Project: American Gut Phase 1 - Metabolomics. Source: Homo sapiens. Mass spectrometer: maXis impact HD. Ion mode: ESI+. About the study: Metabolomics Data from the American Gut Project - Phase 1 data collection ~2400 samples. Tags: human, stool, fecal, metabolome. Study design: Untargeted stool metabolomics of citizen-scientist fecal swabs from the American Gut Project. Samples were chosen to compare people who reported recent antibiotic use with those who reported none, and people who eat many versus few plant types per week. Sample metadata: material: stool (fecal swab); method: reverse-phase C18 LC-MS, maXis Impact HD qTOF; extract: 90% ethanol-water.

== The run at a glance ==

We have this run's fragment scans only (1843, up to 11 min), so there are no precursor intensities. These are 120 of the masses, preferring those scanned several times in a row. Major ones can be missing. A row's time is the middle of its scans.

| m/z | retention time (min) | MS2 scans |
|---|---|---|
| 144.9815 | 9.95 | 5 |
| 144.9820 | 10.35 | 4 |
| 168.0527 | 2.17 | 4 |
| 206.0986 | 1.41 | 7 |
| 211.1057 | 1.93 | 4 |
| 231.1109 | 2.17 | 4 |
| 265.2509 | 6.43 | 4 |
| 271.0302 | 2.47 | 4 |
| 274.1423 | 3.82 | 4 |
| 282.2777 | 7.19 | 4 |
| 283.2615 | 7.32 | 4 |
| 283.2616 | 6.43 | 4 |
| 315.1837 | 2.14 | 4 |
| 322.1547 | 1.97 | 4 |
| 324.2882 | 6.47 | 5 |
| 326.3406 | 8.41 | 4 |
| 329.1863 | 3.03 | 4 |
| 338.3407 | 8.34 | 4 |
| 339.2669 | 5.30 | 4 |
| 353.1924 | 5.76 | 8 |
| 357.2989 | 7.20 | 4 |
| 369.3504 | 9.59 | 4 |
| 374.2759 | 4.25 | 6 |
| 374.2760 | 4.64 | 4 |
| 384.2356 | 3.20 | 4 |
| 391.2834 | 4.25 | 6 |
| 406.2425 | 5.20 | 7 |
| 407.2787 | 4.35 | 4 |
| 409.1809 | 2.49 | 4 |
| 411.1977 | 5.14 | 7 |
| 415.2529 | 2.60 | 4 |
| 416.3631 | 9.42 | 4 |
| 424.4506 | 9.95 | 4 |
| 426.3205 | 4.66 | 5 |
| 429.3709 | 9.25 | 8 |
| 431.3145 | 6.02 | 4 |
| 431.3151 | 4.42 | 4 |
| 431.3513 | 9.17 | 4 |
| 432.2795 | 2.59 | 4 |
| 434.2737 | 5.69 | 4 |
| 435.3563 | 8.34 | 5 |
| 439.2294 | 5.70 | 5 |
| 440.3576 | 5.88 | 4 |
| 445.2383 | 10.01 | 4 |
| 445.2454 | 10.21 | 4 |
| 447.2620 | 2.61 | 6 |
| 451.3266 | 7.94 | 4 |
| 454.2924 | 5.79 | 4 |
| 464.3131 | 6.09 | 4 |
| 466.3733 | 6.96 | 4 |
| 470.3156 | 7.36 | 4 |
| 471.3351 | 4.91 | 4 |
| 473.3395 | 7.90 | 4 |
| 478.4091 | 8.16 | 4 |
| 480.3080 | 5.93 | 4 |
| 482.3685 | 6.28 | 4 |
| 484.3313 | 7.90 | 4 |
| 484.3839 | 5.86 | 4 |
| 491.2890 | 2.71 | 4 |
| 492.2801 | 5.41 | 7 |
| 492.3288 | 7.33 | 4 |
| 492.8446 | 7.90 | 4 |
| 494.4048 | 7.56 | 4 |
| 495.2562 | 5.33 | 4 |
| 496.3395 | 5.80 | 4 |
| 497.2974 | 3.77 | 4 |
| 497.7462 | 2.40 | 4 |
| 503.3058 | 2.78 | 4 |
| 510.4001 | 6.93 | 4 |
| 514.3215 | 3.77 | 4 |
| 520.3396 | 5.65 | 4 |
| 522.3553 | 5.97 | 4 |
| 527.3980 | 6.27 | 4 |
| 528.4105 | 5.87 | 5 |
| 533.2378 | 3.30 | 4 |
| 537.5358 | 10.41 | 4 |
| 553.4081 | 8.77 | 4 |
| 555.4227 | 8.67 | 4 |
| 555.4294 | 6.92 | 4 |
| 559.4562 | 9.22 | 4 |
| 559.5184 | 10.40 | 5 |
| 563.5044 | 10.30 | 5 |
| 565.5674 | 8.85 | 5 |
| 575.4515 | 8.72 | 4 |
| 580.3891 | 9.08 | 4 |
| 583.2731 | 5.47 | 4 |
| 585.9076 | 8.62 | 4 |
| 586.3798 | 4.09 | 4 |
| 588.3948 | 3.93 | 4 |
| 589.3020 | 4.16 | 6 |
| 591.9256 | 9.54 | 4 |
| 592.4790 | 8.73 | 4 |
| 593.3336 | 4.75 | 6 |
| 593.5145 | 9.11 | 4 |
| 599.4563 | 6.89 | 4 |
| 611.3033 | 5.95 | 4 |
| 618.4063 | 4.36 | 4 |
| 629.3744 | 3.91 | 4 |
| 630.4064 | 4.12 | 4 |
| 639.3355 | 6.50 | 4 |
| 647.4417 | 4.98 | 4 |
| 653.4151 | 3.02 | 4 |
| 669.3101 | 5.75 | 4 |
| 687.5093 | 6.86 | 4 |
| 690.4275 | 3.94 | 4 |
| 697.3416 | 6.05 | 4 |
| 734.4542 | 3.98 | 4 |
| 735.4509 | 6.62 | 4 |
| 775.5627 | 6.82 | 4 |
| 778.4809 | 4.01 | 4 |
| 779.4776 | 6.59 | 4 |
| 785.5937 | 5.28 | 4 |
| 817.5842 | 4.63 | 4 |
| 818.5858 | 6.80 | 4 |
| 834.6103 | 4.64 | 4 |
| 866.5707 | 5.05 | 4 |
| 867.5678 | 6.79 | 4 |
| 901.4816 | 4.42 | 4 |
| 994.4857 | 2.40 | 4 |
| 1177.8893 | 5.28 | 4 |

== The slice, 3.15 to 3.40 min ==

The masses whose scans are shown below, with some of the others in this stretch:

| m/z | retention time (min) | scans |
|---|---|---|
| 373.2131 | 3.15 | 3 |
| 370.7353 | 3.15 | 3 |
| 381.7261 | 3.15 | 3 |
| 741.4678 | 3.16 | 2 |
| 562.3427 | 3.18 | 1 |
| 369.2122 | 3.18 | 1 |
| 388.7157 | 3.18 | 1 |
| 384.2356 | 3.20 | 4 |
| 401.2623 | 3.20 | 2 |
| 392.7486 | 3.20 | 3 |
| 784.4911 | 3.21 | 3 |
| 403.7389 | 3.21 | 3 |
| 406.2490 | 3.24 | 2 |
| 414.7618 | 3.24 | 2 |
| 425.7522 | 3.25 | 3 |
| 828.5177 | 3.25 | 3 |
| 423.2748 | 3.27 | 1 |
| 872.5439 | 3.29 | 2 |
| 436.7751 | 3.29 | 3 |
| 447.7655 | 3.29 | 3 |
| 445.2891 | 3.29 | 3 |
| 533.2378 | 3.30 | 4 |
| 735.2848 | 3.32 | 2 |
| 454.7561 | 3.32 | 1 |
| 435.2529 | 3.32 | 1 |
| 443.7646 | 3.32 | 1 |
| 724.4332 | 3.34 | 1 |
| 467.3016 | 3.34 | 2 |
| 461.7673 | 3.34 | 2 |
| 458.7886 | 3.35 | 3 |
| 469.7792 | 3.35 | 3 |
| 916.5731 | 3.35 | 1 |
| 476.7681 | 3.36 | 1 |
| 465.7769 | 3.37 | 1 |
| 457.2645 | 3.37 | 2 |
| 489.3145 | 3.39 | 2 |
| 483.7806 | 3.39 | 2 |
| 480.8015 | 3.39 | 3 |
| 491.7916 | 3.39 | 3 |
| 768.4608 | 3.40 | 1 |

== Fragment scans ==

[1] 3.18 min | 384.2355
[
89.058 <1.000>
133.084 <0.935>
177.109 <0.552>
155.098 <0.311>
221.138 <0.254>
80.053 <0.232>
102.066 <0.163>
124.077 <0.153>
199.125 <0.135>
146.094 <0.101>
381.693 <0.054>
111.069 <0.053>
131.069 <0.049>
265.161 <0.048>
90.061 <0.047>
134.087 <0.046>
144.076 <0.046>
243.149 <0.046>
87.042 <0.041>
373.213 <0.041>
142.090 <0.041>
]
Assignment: Best ion formula, uncertain: C20H34NO6+. Another ion of the same compound would help confirm this. Estimated probability 0.63.
Peaks:
  87.042 C4H7O2+
  89.058 C4H9O2+
  131.069 C6H11O3+
  177.109 C8H17O4+
  221.138 C10H21O5+
  265.161 C12H25O6+

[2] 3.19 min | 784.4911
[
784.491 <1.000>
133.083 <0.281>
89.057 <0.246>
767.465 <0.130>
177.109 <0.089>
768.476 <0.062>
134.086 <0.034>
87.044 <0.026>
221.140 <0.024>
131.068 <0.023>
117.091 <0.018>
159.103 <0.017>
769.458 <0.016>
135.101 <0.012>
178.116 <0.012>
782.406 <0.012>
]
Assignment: Likely HO-PEG17-OH, OCCOCCOCCOCCOCCOCCOCCOCCOCCOCCOCCOCCOCCOCCOCCOCCOCCO (C34H70O18, [M+NH4]+). Estimated probability 0.79. Likely class: Organooxygen compounds.
Peaks:
  87.044 C4H7O2+
  89.057 C4H9O2+ (piece *CCOCCO)
  117.091 C6H13O2+
  131.068 C6H11O3+
  135.101 C6H15O3+ (piece *CCOCCOCCO)
  767.465 C34H71O18+ loss of NH3
  784.491 C34H74NO18+ precursor
Ranked candidates for C34H70O18 [M+NH4]+:
  HO-PEG17-OH, OCCOCCOCCOCCOCCOCCOCCOCCOCCOCCOCCOCCOCCOCCOCCOCCOCCO (0.79)
  not listed (0.21)

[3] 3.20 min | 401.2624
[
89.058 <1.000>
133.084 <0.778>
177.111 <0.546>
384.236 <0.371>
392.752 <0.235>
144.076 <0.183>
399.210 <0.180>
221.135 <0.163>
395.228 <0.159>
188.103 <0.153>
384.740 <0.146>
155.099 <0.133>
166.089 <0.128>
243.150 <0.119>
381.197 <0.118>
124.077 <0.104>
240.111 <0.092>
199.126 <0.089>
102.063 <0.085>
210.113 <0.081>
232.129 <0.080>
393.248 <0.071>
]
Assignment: Best ion formula, uncertain: C20H37N2O6+. A better scan would help confirm this. Estimated probability 0.73.
Peaks:
  89.058 C4H9O2+
  124.077 C7H10NO+
  177.111 C8H17O4+
  210.113 C11H16NO3+
  221.135 C10H21O5+
  384.236 C20H34NO6+ loss of NH3

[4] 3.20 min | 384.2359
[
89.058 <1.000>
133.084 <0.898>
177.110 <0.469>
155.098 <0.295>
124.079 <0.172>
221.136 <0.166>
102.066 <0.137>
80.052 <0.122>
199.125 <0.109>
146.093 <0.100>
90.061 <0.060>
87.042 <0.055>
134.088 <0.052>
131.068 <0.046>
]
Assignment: Best ion formula, uncertain: C20H34NO6+. Another ion of the same compound would help confirm this. Estimated probability 0.66.
Peaks:
  87.042 C4H7O2+
  89.058 C4H9O2+
  131.068 C6H11O3+
  177.110 C8H17O4+
  221.136 C10H21O5+

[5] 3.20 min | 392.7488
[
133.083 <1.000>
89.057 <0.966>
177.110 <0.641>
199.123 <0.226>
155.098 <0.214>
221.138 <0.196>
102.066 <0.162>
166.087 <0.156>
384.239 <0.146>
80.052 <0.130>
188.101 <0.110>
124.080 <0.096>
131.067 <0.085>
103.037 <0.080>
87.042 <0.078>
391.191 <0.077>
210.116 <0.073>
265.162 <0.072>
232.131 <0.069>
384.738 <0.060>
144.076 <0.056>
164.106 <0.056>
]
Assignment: Low-mass fragments fit 103.037 C4H7O3+, 89.057 C4H9O2+.

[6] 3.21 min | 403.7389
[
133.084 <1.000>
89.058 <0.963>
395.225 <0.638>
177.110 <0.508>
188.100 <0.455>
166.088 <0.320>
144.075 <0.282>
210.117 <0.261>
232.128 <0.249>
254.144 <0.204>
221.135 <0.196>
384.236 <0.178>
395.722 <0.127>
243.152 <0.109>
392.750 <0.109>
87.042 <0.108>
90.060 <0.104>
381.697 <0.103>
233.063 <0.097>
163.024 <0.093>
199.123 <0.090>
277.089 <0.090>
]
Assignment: Low-mass fragments fit 89.058 C4H9O2+, 87.042 C4H7O2+.

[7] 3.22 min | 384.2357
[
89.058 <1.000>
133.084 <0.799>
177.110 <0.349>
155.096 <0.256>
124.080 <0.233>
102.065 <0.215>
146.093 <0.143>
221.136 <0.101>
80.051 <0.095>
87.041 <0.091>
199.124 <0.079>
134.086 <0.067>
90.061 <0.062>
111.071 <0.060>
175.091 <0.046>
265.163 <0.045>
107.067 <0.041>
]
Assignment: Best ion formula, uncertain: C20H34NO6+. Another ion of the same compound would help confirm this. Estimated probability 0.71.
Peaks:
  89.058 C4H9O2+
  177.110 C8H17O4+
  221.136 C10H21O5+
  265.163 C12H25O6+

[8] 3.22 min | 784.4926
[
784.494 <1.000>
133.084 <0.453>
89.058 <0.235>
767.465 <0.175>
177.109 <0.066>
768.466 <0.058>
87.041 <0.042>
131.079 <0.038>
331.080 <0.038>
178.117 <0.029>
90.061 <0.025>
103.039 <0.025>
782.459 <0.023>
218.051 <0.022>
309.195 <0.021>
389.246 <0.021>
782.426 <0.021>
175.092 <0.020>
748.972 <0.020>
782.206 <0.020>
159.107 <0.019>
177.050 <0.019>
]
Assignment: Likely HO-PEG17-OH, OCCOCCOCCOCCOCCOCCOCCOCCOCCOCCOCCOCCOCCOCCOCCOCCOCCO (C34H70O18, [M+NH4]+). Estimated probability 0.76.
Peaks:
  89.058 C4H9O2+ (piece *CCOCCO)
  103.039 C4H7O3+
  177.109 C8H17O4+ (piece *CCOCCOCCOCCO)
  218.051 C4H12NO9+
  331.080 C17H15O7+
  389.246 C27H33O2+
  767.465 C34H71O18+ loss of NH3
  784.494 C34H74NO18+ precursor
Ranked candidates for C34H70O18 [M+NH4]+:
  HO-PEG17-OH, OCCOCCOCCOCCOCCOCCOCCOCCOCCOCCOCCOCCOCCOCCOCCOCCOCCO (0.76)
  not listed (0.24)

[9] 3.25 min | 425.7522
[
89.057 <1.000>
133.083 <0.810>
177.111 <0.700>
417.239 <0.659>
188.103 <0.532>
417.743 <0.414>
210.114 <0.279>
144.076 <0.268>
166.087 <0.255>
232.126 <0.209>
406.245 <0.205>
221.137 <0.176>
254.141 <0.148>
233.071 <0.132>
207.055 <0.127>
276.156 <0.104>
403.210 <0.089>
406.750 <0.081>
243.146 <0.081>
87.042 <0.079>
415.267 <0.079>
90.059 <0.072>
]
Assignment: Low-mass fragments fit 89.057 C4H9O2+, 87.042 C4H7O2+.

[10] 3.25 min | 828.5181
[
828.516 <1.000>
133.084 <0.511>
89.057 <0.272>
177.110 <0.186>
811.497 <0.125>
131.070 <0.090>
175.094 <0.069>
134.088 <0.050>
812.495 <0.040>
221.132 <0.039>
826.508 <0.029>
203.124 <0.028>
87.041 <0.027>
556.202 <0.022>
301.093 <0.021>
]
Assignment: Tentatively OCCOCCOCCOCCOCCOCCOCCOCCOCCOCCOCCOCCOCCOCCOCCOCCOCCOCCO (C36H74O19, [M+NH4]+). A better scan would help confirm this. Estimated probability 0.65.
Peaks:
  131.070 C6H11O3+
  175.094 C8H15O4+
  177.110 C8H17O4+
  221.132 C17H17+
  828.516 C36H78NO19+ precursor
Ranked candidates for C36H74O19 [M+NH4]+:
  OCCOCCOCCOCCOCCOCCOCCOCCOCCOCCOCCOCCOCCOCCOCCOCCOCCOCCO (0.65)
  not listed (0.35)

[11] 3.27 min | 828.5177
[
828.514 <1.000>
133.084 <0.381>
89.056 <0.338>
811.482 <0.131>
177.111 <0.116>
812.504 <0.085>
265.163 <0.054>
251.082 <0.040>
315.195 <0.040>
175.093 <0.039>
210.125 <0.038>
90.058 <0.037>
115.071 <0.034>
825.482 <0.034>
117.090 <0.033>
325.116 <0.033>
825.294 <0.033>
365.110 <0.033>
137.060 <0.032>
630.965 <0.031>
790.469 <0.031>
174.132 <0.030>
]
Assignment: Likely OCCOCCOCCOCCOCCOCCOCCOCCOCCOCCOCCOCCOCCOCCOCCOCCOCCOCCO (C36H74O19, [M+NH4]+). Estimated probability 0.73.
Peaks:
  117.090 C6H13O2+
  137.060 C8H9O2+
  177.111 C8H17O4+ (piece *CCOCCOCCOCCO)
  210.125 C15H16N+
  251.082 C20H11+
  265.163 C12H25O6+ (piece *CCOCCOCCOCCOCCOCCO)
  315.195 C20H27O3+
  811.482 C36H75O19+ loss of NH3
  828.514 C36H78NO19+ precursor
Ranked candidates for C36H74O19 [M+NH4]+:
  OCCOCCOCCOCCOCCOCCOCCOCCOCCOCCOCCOCCOCCOCCOCCOCCOCCOCCO (0.73)
  not listed (0.27)

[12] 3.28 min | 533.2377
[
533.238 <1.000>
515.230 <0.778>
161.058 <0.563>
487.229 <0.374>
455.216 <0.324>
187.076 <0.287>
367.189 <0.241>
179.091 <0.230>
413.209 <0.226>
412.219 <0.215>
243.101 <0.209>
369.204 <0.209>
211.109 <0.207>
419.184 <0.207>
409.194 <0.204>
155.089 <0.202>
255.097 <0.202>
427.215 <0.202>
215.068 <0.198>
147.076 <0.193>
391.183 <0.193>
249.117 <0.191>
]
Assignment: Best ion formula, uncertain: C28H37O10+. A better scan would help confirm this. Estimated probability 0.79.
Peaks:
  161.058 C10H9O2+
  179.091 C7H15O5+
  187.076 C12H11O2+
  211.109 C15H15O+
  215.068 C13H11O3+
  243.101 C15H15O3+
  367.189 C23H27O4+
  369.204 C23H29O4+
  409.194 C25H29O5+
  487.229 C27H35O8+ loss of CH2O2
  515.230 C28H35O9+ loss of H2O
  533.238 C28H37O10+ precursor
Ranked candidates for C28H36O10 [M+H]+:
  Nomilinic acid, CC(=O)OC(CC(=O)O)C1(C)C(C(C)(C)O)CC(=O)C2(C)C1CCC1(C)C(c3ccoc3)OC(=O)C3OC312 (0.23)
  not listed (0.77)

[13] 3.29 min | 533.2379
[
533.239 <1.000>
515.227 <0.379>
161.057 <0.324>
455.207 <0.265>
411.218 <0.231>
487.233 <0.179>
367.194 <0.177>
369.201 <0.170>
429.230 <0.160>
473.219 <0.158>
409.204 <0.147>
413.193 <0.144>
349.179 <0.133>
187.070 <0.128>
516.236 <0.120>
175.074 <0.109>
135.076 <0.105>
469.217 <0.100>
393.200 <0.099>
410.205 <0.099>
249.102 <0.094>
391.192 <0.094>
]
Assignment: Best ion formula, uncertain: C28H37O10+. Estimated probability 0.55.
Peaks:
  161.057 C10H9O2+
  175.074 C11H11O2+
  349.179 C23H25O3+
  367.194 C16H31O9+
  369.201 C23H29O4+
  393.200 C25H29O4+
  413.193 C24H29O6+
  455.207 C26H31O7+ loss of C2H6O3
  469.217 C27H33O7+ loss of CH2O2 + H2O
  473.219 C26H33O8+ loss of C2H4O2
  487.233 C27H35O8+ loss of CH2O2
  515.227 C28H35O9+ loss of H2O
  533.239 C28H37O10+ precursor
Ranked candidates for C28H36O10 [M+H]+:
  Nomilinic acid, CC(=O)OC(CC(=O)O)C1(C)C(C(C)(C)O)CC(=O)C2(C)C1CCC1(C)C(c3ccoc3)OC(=O)C3OC312 (0.32)
  COC(=O)C(O)C1C(C)(C)C2(C)OC34CC2C(=O)C1(C)C3(O)CCC1(C)C(c2ccoc2)OC(=O)CC14O (0.04)
  not listed (0.64)

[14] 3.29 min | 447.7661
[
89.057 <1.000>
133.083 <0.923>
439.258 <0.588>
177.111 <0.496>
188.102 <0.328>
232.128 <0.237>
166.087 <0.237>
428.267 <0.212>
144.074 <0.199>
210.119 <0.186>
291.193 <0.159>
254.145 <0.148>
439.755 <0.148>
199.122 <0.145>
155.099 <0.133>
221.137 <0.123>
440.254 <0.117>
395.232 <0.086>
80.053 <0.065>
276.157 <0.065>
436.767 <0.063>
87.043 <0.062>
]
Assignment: Low-mass fragments fit 144.074 C5H10N3O2+, 89.057 C4H9O2+, 87.043 C4H7O2+.

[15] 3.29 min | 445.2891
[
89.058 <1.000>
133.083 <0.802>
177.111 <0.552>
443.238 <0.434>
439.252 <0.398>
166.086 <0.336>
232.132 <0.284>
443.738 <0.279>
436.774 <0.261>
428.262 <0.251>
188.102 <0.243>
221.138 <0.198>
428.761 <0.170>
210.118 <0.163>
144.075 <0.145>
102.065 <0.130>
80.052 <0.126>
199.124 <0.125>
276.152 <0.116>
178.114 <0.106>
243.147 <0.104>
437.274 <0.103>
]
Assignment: Best ion formula, uncertain: C27H41O5+. A better scan would help confirm this. Estimated probability 0.68.

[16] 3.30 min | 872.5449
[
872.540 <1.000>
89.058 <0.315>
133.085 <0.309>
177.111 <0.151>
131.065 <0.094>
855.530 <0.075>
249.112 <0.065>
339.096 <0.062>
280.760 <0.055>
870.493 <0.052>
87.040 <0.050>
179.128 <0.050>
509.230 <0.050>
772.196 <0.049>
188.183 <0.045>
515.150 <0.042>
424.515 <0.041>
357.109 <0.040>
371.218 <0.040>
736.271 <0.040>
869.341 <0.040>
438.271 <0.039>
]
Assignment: Likely OCCOCCOCCOCCOCCOCCOCCOCCOCCOCCOCCOCCOCCOCCOCCOCCOCCOCCOCCO (C38H78O20, [M+NH4]+). Estimated probability 0.73.
Peaks:
  89.058 C4H9O2+ (piece *CCOCCO)
  177.111 C8H17O4+ (piece *CCOCCOCCOCCO)
  179.128 C8H19O4+ (piece *CCOCCOCCOCCO)
  249.112 C14H17O4+
  357.109 C23H17O4+
  371.218 C23H31O4+
  438.271 C20H40NO9+
  872.540 C38H82NO20+ precursor
Ranked candidates for C38H78O20 [M+NH4]+:
  OCCOCCOCCOCCOCCOCCOCCOCCOCCOCCOCCOCCOCCOCCOCCOCCOCCOCCOCCO (0.73)
  not listed (0.27)

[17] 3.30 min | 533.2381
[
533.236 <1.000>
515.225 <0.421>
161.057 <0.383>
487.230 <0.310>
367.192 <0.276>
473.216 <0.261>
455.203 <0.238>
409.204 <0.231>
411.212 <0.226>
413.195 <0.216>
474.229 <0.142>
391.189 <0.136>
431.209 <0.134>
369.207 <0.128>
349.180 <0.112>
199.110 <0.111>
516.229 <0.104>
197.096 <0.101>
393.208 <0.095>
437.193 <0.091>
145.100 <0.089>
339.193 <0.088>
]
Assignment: Best ion formula, uncertain: C28H37O10+. Estimated probability 0.80.
Peaks:
  145.100 C11H13+
  161.057 C10H9O2+
  197.096 C14H13O+
  199.110 C14H15O+
  339.193 C22H27O3+
  349.180 C23H25O3+
  391.189 C25H27O4+
  411.212 C25H31O5+
  413.195 C24H29O6+
  431.209 C24H31O7+
  437.193 C26H29O6+
  455.203 C26H31O7+ loss of C2H6O3
  473.216 C26H33O8+ loss of C2H4O2
  487.230 C27H35O8+ loss of CH2O2
  515.225 C28H35O9+ loss of H2O
  533.236 C28H37O10+ precursor
Ranked candidates for C28H36O10 [M+H]+:
  Nomilinic acid, CC(=O)OC(CC(=O)O)C1(C)C(C(C)(C)O)CC(=O)C2(C)C1CCC1(C)C(c3ccoc3)OC(=O)C3OC312 (0.32)
  COC(=O)C(O)C1C(C)(C)C2(C)OC34CC2C(=O)C1(C)C3(O)CCC1(C)C(c2ccoc2)OC(=O)CC14O (0.03)
  not listed (0.65)

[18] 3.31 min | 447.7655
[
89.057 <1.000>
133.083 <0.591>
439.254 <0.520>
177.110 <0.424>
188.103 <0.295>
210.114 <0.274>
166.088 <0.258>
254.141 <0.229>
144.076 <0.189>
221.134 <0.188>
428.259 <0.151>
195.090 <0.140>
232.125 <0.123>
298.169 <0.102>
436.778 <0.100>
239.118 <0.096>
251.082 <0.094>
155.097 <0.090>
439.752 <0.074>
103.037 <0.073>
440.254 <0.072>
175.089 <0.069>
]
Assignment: Low-mass fragments fit 103.037 C4H7O3+, 89.057 C4H9O2+.

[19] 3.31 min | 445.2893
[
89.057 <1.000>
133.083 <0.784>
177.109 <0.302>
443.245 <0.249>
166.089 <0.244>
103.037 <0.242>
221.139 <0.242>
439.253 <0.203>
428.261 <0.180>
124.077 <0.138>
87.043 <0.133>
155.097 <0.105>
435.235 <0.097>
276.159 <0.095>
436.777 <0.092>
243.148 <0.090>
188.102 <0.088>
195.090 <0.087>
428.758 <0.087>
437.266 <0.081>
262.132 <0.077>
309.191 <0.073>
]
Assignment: Best ion formula, uncertain: C27H41O5+. A better scan would help confirm this. Much of the strong signal is not assigned to this ion.

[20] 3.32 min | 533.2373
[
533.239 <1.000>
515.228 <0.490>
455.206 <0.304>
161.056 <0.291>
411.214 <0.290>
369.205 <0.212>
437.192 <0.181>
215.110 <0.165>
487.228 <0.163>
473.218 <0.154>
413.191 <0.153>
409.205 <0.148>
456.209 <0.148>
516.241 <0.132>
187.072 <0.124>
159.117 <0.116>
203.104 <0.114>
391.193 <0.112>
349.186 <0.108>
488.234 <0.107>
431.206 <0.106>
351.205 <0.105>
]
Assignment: Best ion formula, uncertain: C28H37O10+. Estimated probability 0.55.
Peaks:
  159.117 C12H15+
  203.104 C13H15O2+
  349.186 C16H29O8+
  369.205 C23H29O4+
  411.214 C25H31O5+
  413.191 C24H29O6+
  431.206 C24H31O7+
  437.192 C26H29O6+
  455.206 C26H31O7+ loss of C2H6O3
  473.218 C26H33O8+ loss of C2H4O2
  487.228 C27H35O8+ loss of CH2O2
  515.228 C28H35O9+ loss of H2O
  533.239 C28H37O10+ precursor
Ranked candidates for C28H36O10 [M+H]+:
  Nomilinic acid, CC(=O)OC(CC(=O)O)C1(C)C(C(C)(C)O)CC(=O)C2(C)C1CCC1(C)C(c3ccoc3)OC(=O)C3OC312 (0.37)
  not listed (0.63)

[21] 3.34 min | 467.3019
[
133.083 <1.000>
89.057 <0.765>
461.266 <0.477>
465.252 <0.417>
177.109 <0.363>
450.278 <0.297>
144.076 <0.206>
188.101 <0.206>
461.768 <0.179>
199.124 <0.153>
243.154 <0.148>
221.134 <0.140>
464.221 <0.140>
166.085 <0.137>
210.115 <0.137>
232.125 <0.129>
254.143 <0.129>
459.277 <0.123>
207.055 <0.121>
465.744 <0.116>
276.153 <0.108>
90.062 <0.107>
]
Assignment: Best ion formula, uncertain: C26H43O7+. A better scan would help confirm this. Much of the strong signal is not assigned to this ion.

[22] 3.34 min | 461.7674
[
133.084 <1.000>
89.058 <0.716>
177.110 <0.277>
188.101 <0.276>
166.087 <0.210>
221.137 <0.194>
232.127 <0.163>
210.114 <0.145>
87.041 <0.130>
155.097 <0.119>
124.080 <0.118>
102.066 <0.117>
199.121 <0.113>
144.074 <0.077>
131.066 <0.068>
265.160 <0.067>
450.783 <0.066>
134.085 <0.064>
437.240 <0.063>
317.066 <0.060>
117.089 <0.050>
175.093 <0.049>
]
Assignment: Low-mass fragments fit 144.074 C5H10N3O2+, 89.058 C4H9O2+.

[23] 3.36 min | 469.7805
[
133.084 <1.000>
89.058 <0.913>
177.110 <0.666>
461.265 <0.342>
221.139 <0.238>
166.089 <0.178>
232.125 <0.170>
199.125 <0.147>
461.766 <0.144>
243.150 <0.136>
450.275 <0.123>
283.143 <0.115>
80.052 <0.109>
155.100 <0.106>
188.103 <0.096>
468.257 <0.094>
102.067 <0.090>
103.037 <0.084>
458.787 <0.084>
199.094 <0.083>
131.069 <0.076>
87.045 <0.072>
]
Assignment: Low-mass fragments fit 103.037 C4H7O3+, 89.058 C4H9O2+, 87.045 C4H7O2+.

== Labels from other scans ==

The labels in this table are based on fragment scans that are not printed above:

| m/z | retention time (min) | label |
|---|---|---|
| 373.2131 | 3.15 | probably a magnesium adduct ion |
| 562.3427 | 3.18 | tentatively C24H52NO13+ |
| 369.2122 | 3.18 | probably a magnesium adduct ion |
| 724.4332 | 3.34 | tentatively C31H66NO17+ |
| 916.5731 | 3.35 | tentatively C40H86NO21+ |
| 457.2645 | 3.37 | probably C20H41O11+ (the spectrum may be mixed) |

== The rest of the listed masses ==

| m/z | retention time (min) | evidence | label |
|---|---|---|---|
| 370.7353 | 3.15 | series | probably an ethoxylated polymer, one of a series 44.026 Da apart in neutral mass |
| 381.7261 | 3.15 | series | probably an ethoxylated polymer, one of a series 44.026 Da apart in neutral mass |
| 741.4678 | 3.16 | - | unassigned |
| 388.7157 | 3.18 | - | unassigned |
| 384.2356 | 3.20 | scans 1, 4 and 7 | tentatively C20H34NO6+ |
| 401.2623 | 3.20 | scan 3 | tentatively C20H37N2O6+ |
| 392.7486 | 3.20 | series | probably an ethoxylated polymer, one of a series 44.026 Da apart in neutral mass |
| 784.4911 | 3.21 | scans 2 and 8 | likely HO-PEG17-OH, C34H70O18 [M+NH4]+, usually a lab contaminant |
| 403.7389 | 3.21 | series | probably an ethoxylated polymer, one of a series 44.026 Da apart in neutral mass |
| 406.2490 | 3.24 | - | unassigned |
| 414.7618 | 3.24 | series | probably an ethoxylated polymer, one of a series 44.026 Da apart in neutral mass |
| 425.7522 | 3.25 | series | probably an ethoxylated polymer, one of a series 44.026 Da apart in neutral mass |
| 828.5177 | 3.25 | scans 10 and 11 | likely OCCOCCOCCOCCOCCOCCOCCOCCOCCOCCOCCOCCOCCOCCOCCOCCOCCOCCO, C36H74O19 [M+NH4]+, usually a lab contaminant |
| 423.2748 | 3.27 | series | probably an ethoxylated polymer, one of a series 44.026 Da apart in neutral mass |
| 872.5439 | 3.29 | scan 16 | likely OCCOCCOCCOCCOCCOCCOCCOCCOCCOCCOCCOCCOCCOCCOCCOCCOCCOCCOCCO, C38H78O20 [M+NH4]+, usually a lab contaminant |
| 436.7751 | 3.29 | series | probably an ethoxylated polymer, one of a series 44.026 Da apart in neutral mass |
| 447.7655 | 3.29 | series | probably an ethoxylated polymer, one of a series 44.026 Da apart in neutral mass |
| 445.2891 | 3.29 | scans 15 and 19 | tentatively C27H41O5+, in a PEG-type series, so probably a contaminant |
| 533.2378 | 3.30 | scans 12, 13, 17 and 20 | tentatively C28H37O10+ |
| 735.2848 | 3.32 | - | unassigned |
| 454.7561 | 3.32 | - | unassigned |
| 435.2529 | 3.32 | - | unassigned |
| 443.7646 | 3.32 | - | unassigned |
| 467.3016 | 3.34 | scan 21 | tentatively C26H43O7+ (the spectrum may be mixed), in a PEG-type series, so probably a contaminant |
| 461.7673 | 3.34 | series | probably an ethoxylated polymer, one of a series 44.026 Da apart in neutral mass |
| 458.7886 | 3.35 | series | probably an ethoxylated polymer, one of a series 44.026 Da apart in neutral mass |
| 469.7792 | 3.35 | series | probably an ethoxylated polymer, one of a series 44.026 Da apart in neutral mass |
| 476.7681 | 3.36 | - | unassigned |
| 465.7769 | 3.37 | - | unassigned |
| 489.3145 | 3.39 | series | probably an ethoxylated polymer, one of a series 44.026 Da apart in neutral mass |
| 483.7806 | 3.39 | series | probably an ethoxylated polymer, one of a series 44.026 Da apart in neutral mass |
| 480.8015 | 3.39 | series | probably an ethoxylated polymer, one of a series 44.026 Da apart in neutral mass |
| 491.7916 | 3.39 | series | probably an ethoxylated polymer, one of a series 44.026 Da apart in neutral mass |
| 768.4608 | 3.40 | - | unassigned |